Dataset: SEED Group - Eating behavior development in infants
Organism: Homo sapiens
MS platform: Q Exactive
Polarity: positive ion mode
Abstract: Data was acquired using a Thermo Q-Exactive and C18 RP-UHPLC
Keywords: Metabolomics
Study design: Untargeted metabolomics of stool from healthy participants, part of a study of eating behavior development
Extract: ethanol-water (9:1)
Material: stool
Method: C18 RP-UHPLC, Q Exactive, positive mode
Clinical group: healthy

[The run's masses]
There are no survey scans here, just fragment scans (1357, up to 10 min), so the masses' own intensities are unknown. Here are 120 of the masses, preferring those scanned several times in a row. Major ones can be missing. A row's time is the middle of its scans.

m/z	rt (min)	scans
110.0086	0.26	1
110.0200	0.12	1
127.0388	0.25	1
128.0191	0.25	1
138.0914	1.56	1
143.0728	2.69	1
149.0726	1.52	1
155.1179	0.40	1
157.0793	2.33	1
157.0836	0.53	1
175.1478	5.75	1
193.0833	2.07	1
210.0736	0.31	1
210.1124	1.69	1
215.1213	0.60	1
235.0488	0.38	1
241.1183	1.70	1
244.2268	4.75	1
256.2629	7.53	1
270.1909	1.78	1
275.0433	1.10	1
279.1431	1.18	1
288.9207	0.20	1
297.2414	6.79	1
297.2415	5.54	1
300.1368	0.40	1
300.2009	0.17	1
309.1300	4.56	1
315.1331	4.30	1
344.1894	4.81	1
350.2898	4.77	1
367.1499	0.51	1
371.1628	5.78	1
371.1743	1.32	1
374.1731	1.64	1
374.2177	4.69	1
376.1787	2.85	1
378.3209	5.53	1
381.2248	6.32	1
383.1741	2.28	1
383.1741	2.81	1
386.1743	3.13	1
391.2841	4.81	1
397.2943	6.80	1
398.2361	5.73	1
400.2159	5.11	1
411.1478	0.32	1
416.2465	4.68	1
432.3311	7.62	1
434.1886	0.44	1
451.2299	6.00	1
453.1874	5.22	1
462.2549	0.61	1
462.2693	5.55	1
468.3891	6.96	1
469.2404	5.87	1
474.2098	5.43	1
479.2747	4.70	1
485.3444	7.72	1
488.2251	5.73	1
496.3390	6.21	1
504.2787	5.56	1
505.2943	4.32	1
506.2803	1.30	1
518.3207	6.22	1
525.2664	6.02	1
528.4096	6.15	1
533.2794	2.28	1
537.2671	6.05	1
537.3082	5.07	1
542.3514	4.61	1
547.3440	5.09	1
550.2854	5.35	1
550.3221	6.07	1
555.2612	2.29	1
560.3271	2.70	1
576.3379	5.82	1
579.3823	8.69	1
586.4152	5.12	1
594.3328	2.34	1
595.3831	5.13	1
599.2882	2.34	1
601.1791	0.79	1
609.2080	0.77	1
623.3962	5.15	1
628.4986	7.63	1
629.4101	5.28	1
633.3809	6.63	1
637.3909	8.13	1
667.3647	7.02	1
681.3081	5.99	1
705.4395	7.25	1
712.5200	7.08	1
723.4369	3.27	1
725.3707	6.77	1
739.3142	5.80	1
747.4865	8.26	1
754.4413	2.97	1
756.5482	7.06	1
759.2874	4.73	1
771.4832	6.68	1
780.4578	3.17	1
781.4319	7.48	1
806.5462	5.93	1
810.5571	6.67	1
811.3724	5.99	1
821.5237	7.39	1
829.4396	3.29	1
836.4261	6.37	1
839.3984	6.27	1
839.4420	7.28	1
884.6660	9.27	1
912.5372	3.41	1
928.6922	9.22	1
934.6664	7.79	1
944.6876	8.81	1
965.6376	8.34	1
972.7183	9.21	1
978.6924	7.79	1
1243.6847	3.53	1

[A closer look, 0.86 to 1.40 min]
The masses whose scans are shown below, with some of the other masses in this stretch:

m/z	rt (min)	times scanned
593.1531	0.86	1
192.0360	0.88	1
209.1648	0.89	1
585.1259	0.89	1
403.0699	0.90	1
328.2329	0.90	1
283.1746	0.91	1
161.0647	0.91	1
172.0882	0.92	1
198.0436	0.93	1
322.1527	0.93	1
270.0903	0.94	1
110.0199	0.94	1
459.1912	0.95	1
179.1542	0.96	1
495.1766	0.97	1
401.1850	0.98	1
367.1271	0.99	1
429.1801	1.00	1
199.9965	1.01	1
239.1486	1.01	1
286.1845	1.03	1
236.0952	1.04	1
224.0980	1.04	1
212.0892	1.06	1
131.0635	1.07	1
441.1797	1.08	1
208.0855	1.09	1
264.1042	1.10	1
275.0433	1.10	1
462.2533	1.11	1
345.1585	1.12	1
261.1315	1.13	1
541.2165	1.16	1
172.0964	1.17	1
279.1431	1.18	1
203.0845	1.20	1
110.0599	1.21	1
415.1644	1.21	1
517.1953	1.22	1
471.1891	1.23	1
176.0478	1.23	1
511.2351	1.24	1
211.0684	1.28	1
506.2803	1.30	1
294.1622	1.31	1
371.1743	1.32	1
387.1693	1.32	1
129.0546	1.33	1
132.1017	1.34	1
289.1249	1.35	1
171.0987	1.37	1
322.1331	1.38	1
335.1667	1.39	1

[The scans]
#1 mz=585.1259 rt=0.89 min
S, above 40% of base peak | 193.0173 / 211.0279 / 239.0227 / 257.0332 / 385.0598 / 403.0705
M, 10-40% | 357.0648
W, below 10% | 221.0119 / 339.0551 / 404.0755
Ranked ion formulas (unconfirmed): C25H29O14S+ 0.89. The first would be C25H28O14S as [M+H]+. Assuming C25H29O14S+: fragments: 403.0705 C16H19O10S+, 339.0551 C11H15O12+, 257.0332 C7H13O8S+, 239.0227 C7H11O7S+, 221.0119 C7H9O6S+, 211.0279 C6H11O6S+, 193.0173 C6H9O5S+.

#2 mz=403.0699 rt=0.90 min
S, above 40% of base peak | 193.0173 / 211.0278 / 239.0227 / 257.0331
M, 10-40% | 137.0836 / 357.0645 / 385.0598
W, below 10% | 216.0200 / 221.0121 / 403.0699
Precursor loses H2O to 385.0598, CH2O2 to 357.0645. Ranked ion formulas (unconfirmed): C17H15N4O6S+ 0.34.

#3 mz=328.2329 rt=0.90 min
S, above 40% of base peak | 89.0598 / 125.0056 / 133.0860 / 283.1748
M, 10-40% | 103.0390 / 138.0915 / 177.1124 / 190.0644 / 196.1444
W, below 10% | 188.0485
Likely formula C14H30O7 ([M+NH4]+, ion C14H34NO7+). Estimated probability 0.82.
Possible structures for C14H30O7 [M+NH4]+ (probability):
  CCOCCOCCOCCOCCOCCOCCO 0.38
  CCC(O)COCCOCCOCCOCCOCCO 0.04
  other 0.58
Peak formulas, by exact mass:
  283.1748 = C12H27O7+
  177.1124 = C8H17O4+
  103.0390 = C4H7O3+
  89.0598 = C4H9O2+

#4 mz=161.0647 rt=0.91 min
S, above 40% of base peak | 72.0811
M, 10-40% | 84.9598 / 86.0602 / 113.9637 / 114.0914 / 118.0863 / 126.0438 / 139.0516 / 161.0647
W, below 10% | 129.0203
Unknown.

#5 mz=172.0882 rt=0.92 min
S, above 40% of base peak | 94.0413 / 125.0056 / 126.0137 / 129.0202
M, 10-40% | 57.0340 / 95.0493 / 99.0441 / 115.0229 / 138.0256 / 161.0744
Precursor loses C6H6 to 94.0413.

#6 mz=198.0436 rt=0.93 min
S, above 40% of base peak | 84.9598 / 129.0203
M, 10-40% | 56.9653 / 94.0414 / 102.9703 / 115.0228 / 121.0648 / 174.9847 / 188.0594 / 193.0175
Probably not a sample metabolite as such: calcium adduct ion, CaC7H12NO3+. Estimated probability 0.59.

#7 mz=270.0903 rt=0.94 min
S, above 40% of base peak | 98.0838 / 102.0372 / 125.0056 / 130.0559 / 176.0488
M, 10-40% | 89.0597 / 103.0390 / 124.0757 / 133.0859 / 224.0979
Likely formula C11H15N3O3S ([M+H]+, ion C11H16N3O3S+). Estimated probability 0.75.
Peak formulas, by exact mass:
  176.0488 = C5H10N3O2S+
  125.0056 = C6H5OS+
  124.0757 = C7H10NO+
  103.0390 = C4H7O3+
  102.0372 = C4H8NS+

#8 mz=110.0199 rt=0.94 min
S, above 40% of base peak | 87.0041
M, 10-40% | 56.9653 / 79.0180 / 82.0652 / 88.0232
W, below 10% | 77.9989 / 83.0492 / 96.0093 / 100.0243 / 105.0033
Reads as inorganic or metal-containing ion. This scan alone may not settle the call. Estimated probability 0.89.

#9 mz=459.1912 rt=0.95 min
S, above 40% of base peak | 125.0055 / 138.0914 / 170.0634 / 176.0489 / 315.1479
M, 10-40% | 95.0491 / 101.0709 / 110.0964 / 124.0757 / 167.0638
Fragments with one fitting formula: 138.0914 C8H12NO+, 124.0757 C7H10NO+, 110.0964 C7H12N+, 101.0709 C4H9N2O+, 95.0491 C6H7O+. Ranked ion formulas (unconfirmed): C19H31N4O7S+ 0.16.

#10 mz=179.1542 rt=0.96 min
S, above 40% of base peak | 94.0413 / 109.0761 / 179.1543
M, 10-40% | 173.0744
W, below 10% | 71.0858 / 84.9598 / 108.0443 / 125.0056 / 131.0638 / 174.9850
Likely formula C11H18N2 ([M+H]+, ion C11H19N2+).

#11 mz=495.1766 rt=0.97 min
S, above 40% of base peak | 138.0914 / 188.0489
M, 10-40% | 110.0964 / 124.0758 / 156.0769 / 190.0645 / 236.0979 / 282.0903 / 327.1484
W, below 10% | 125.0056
Fragments with one fitting formula: 138.0914 C8H12NO+, 124.0758 C7H10NO+, 110.0964 C7H12N+.

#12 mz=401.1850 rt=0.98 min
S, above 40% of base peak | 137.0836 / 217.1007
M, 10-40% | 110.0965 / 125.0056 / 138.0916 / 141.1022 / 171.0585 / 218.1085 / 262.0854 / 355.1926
Fragments with one fitting formula: 141.1022 C7H13N2O+, 138.0916 C8H12NO+, 110.0965 C7H12N+. Ranked ion formulas (unconfirmed): C17H29N4O5S+ 0.13.

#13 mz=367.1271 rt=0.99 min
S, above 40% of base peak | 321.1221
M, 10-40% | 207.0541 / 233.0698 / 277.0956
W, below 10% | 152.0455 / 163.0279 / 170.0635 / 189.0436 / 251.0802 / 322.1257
Tentatively Tyr-Tyr, NC(Cc1ccc(O)cc1)C(=O)NC(Cc1ccc(O)cc1)C(=O)O or a related isomer (C18H20N2O5, [M+Na]+). This ion alone may not settle the call. Estimated probability 0.56.
Peak formulas, by exact mass:
  321.1221 = C17H18N2NaO3+
  233.0698 = C15H9N2O+

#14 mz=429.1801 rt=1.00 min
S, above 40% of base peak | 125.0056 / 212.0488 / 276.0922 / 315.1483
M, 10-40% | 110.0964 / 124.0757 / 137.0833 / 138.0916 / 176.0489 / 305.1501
Fragments with one fitting formula: 138.0916 C8H12NO+, 124.0757 C7H10NO+, 110.0964 C7H12N+. Ranked ion formulas (unconfirmed): C18H29N4O6S+ 0.08.

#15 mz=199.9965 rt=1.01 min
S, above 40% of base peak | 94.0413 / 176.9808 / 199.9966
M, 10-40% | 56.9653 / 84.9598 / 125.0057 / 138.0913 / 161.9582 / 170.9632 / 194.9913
Reads as inorganic or metal-containing ion. Estimated probability 0.80.

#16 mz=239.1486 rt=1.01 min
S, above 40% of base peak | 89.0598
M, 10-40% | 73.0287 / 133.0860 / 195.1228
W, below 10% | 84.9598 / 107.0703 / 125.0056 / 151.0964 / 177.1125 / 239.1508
[M+H]+ of C10H22O6, probably pentaethylene glycol, OCCOCCOCCOCCOCCO. Estimated probability 0.87.
Possible structures for C10H22O6 [M+H]+ (probability):
  pentaethylene glycol, OCCOCCOCCOCCOCCO 0.87
  other 0.13
Peak formulas, by exact mass:
  239.1508 = C10H23O6+ precursor
  195.1228 = C8H19O5+
  177.1125 = C8H17O4+ from *CCOCCOCCOCCO
  89.0598 = C4H9O2+ from *CCOCCO
  73.0287 = C3H5O2+

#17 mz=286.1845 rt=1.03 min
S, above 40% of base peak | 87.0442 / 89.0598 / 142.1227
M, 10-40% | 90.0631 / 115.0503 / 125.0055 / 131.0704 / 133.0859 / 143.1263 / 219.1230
Fragments with one fitting formula: 142.1227 C8H16NO+, 89.0598 C4H9O2+, 87.0442 C4H7O2+. Commonly read as 89.0598 (polyethylene glycol unit), though other structures fit.

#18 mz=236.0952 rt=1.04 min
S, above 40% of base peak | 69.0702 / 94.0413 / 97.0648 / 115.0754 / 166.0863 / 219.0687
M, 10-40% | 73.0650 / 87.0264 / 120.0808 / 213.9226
Likely formula C9H17NO4S ([M+H]+, ion C9H18NO4S+). Estimated probability 0.95.
Possible structures for C9H17NO4S [M+H]+ (probability):
  6-(2-amino-2-carboxyethyl)sulfanylhexanoic acid, NC(CSCCCCCC(=O)O)C(=O)O 0.41
  CCCC(CC(=O)O)SCC(N)C(=O)O (in silico) 0.03
  other 0.56
Peak formulas, by exact mass:
  219.0687 = C9H15O4S+
  166.0863 = C9H12NO2+
  120.0808 = C8H10N+
  115.0754 = C6H11O2+
  97.0648 = C6H9O+
  94.0413 = C6H6O+•
  87.0264 = C4H7S+
  73.0650 = C4H9O+
  69.0702 = C5H9+

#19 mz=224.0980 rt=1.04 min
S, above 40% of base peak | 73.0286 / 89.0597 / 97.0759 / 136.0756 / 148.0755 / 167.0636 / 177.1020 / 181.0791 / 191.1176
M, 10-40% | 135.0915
Fragments with one fitting formula: 135.0915 C8H11N2+, 97.0759 C5H9N2+.

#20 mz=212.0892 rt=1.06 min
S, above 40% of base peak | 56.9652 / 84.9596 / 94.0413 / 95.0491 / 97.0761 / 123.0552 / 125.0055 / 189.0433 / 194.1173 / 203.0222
Ion formula C8H15NNaO4+; adduct and structure open. This ion alone may not settle the call. Much of the strong signal is not assigned to this ion.

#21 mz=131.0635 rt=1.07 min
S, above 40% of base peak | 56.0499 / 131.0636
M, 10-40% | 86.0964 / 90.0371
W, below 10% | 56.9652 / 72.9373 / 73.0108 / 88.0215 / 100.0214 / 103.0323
Likely formula C5H10N2S ([M+H]+, ion C5H11N2S+). Estimated probability 0.89.
Peak formulas, by exact mass:
  131.0636 = C5H11N2S+ precursor
  100.0214 = C4H6NS+
  90.0371 = C3H8NS+
  88.0215 = C3H6NS+
  56.0499 = C3H6N+

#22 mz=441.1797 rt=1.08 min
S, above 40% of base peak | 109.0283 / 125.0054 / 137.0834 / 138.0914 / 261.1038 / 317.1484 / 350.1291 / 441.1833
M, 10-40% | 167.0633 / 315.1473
Fragments with one fitting formula: 138.0914 C8H12NO+. Ranked ion formulas (unconfirmed): C19H29N4O6S+ 0.10.

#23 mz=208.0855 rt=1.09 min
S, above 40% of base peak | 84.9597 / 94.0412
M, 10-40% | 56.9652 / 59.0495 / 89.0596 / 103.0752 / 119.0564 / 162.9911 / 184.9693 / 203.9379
Fragments with one fitting formula: 89.0596 C4H9O2+, 59.0495 C3H7O+. Commonly read as 89.0596 (polyethylene glycol unit), though other structures fit.

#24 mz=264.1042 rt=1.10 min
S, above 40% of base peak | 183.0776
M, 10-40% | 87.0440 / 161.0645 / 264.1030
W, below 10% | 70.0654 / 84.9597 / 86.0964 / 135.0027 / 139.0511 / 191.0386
Fragments with one fitting formula: 87.0440 C4H7O2+, 86.0964 C5H12N+, 70.0654 C4H8N+.

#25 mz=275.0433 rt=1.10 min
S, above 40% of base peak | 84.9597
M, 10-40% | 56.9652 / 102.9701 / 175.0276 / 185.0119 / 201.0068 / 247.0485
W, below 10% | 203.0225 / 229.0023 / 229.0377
Probably not a sample metabolite as such: calcium adduct ion, CaC9H15O7+. Estimated probability 0.76.

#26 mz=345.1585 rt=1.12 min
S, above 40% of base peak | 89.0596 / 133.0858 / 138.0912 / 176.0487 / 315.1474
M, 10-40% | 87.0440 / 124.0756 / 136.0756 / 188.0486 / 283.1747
Precursor loses CH2O to 315.1474. Fragments with one fitting formula: 136.0756 C8H10NO+, 89.0596 C4H9O2+, 87.0440 C4H7O2+. Commonly read as 136.0756 (tyrosine immonium), 89.0596 (polyethylene glycol unit), though other structures fit. Ranked ion formulas (unconfirmed): C14H25N4O4S+ 0.12.

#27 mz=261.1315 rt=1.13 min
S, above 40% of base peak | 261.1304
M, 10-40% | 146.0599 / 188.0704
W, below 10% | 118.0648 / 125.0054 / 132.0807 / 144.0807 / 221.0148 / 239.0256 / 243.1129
Fragments with one fitting formula: 132.0807 C9H10N+, 118.0648 C8H8N+.

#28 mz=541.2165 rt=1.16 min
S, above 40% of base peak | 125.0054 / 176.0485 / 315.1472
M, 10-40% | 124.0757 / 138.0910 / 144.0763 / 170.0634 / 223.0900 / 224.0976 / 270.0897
Fragments with one fitting formula: 144.0763 C5H10N3O2+, 124.0757 C7H10NO+.

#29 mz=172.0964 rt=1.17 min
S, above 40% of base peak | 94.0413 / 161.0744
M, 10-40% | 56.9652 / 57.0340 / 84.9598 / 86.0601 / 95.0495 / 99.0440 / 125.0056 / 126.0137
Likely formula C8H13NO3 ([M+H]+, ion C8H14NO3+). Estimated probability 0.82.
Peak formulas, by exact mass:
  99.0440 = C5H7O2+
  95.0495 = C6H7O+
  94.0413 = C6H6O+•
  86.0601 = C4H8NO+
  57.0340 = C3H5O+

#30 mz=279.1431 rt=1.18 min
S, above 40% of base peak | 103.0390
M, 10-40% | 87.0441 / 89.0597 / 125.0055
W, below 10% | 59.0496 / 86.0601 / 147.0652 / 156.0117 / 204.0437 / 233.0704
Likely formula C12H22O7 ([M+H]+, ion C12H23O7+). This scan alone may not settle the call. Estimated probability 0.71.
Peak formulas, by exact mass:
  147.0652 = C6H11O4+
  103.0390 = C4H7O3+
  89.0597 = C4H9O2+
  87.0441 = C4H7O2+
  59.0496 = C3H7O+

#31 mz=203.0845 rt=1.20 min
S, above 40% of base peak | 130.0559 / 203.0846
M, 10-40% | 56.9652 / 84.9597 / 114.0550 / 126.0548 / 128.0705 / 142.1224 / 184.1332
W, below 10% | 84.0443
Fragments with one fitting formula: 114.0550 C5H8NO2+, 84.0443 C4H6NO+. Commonly read as 84.0443 (glutamate or glutamine fragment), though other structures fit.

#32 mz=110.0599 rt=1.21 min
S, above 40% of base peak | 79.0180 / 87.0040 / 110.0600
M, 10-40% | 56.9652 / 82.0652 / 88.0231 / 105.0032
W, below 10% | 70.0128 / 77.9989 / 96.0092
Best ion formula, uncertain: C6H8NO+. This scan alone may not settle the call. Much of the strong signal is not assigned to this ion.

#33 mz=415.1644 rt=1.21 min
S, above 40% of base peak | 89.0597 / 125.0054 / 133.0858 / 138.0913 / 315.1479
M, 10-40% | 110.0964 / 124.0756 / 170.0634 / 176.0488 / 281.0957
Likely formula C17H26N4O6S ([M+H]+, ion C17H27N4O6S+). Estimated probability 0.78.
Peak formulas, by exact mass:
  315.1479 = C13H23N4O3S+
  281.0957 = C13H17N2O3S+
  170.0634 = C8H12NOS+
  138.0913 = C8H12NO+
  125.0054 = C6H5OS+
  124.0756 = C7H10NO+
  110.0964 = C7H12N+
  89.0597 = C4H9O2+

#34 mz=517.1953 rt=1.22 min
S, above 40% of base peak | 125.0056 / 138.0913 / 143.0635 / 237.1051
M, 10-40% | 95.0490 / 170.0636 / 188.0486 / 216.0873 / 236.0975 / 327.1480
Fragments with one fitting formula: 138.0913 C8H12NO+.

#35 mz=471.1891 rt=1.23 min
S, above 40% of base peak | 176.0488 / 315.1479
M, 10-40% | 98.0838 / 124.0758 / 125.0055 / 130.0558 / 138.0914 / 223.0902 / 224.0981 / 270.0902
Fragments with one fitting formula: 138.0914 C8H12NO+, 124.0758 C7H10NO+.

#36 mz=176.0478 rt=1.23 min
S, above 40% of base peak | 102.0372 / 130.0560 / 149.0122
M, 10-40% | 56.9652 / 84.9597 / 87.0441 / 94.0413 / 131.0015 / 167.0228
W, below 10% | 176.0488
Best ion formula, uncertain: C5H10N3O2S+. This scan alone may not settle the call.

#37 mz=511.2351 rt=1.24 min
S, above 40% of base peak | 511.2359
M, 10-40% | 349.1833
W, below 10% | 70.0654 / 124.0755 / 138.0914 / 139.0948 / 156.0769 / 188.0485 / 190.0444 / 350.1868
Likely formula C20H40O13 ([M+Na]+, ion C20H40NaO13+). This ion alone may not settle the call. Estimated probability 0.87.
Peak formulas, by exact mass:
  511.2359 = C20H40NaO13+ precursor
  349.1833 = C14H30NaO8+

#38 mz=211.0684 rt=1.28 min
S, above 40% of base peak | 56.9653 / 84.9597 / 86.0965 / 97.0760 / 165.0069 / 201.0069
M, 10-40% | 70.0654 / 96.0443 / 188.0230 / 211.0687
Fragments with one fitting formula: 97.0760 C5H9N2+, 86.0965 C5H12N+, 70.0654 C4H8N+. Commonly read as 86.0965 (leucine or isoleucine immonium), 70.0654 (proline immonium), though other structures fit.

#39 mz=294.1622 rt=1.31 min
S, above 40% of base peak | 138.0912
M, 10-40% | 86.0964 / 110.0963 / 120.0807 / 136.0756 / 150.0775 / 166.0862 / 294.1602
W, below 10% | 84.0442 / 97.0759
Fragments with one fitting formula: 120.0807 C8H10N+, 110.0963 C7H12N+, 97.0759 C5H9N2+, 86.0964 C5H12N+, 84.0442 C4H6NO+. Commonly read as 120.0807 (phenylalanine immonium), 86.0964 (leucine or isoleucine immonium), though other structures fit.

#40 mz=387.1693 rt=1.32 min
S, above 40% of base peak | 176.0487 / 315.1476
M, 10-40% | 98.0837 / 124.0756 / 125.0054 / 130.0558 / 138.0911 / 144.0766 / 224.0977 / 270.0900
Fragments with one fitting formula: 144.0766 C5H10N3O2+. Ranked ion formulas (unconfirmed): C16H27N4O5S+ 0.08.

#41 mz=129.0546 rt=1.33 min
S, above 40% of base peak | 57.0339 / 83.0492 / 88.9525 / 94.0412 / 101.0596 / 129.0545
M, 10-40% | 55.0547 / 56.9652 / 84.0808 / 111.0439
Precursor loses H2O to 111.0439, CO to 101.0596, CH2O2 to 83.0492, C2H2O3 to 55.0547. Fragments with one fitting formula: 83.0492 C5H7O+, 57.0339 C3H5O+, 55.0547 C4H7+.

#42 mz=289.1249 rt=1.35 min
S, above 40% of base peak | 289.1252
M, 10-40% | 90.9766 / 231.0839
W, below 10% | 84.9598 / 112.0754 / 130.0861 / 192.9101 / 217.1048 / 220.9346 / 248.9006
No annotation.

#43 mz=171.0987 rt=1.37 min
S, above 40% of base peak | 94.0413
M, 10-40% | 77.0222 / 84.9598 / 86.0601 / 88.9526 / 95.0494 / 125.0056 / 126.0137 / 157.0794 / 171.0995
Fragments with one fitting formula: 95.0494 C6H7O+.

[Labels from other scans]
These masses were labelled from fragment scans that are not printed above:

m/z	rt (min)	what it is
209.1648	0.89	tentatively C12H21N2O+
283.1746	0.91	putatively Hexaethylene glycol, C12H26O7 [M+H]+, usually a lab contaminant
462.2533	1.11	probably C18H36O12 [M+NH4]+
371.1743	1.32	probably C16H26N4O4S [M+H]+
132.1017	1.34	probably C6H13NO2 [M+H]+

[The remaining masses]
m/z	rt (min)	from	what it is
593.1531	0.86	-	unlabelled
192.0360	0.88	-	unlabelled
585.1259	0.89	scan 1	unlabelled
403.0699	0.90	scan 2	unlabelled
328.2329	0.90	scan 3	probably C14H30O7 [M+NH4]+
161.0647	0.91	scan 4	unlabelled
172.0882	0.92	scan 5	unlabelled
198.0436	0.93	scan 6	probably a calcium adduct ion
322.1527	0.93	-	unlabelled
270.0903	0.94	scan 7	probably C11H15N3O3S [M+H]+
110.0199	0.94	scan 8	probably an inorganic or metal-containing ion
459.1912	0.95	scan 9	unlabelled
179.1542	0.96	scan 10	probably C11H18N2 [M+H]+
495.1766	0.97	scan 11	unlabelled
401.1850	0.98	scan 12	unlabelled
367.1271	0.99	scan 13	tentatively Tyr-Tyr or an isomer, C18H20N2O5 [M+Na]+
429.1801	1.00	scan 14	unlabelled
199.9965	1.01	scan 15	probably an inorganic or metal-containing ion
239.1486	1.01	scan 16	likely pentaethylene glycol, C10H22O6 [M+H]+, usually a lab contaminant
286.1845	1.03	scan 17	unlabelled
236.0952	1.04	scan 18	probably C9H17NO4S [M+H]+
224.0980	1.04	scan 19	unlabelled
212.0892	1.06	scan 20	probably C8H15NNaO4+ (the spectrum may be mixed)
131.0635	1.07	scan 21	probably C5H10N2S [M+H]+
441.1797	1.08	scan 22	unlabelled
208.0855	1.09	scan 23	unlabelled
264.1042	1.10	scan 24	unlabelled
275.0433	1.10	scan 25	probably a calcium adduct ion
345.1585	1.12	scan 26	unlabelled
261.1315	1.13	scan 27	unlabelled
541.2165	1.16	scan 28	unlabelled
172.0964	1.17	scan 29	probably C8H13NO3 [M+H]+
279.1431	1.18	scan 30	probably C12H22O7 [M+H]+
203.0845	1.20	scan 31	unlabelled
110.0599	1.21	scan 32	tentatively C6H8NO+ (the spectrum may be mixed)
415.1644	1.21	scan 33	probably C17H26N4O6S [M+H]+
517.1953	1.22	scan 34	unlabelled
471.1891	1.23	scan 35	unlabelled
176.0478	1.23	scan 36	tentatively C5H10N3O2S+
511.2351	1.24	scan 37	probably C20H40O13 [M+Na]+
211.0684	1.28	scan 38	unlabelled
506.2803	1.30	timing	probably [M+NH4]+ of the molecule that gives 511.2351 (C20H40O13)
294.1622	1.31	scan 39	unlabelled
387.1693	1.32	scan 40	unlabelled
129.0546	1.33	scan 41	unlabelled
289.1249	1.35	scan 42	unlabelled
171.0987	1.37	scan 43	unlabelled
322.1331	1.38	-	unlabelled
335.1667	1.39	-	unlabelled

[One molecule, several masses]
- At 1.24 min, 2 masses probably come from one molecule, C20H40O13: 511.2351 [M+Na]+ and 506.2803 [M+NH4]+.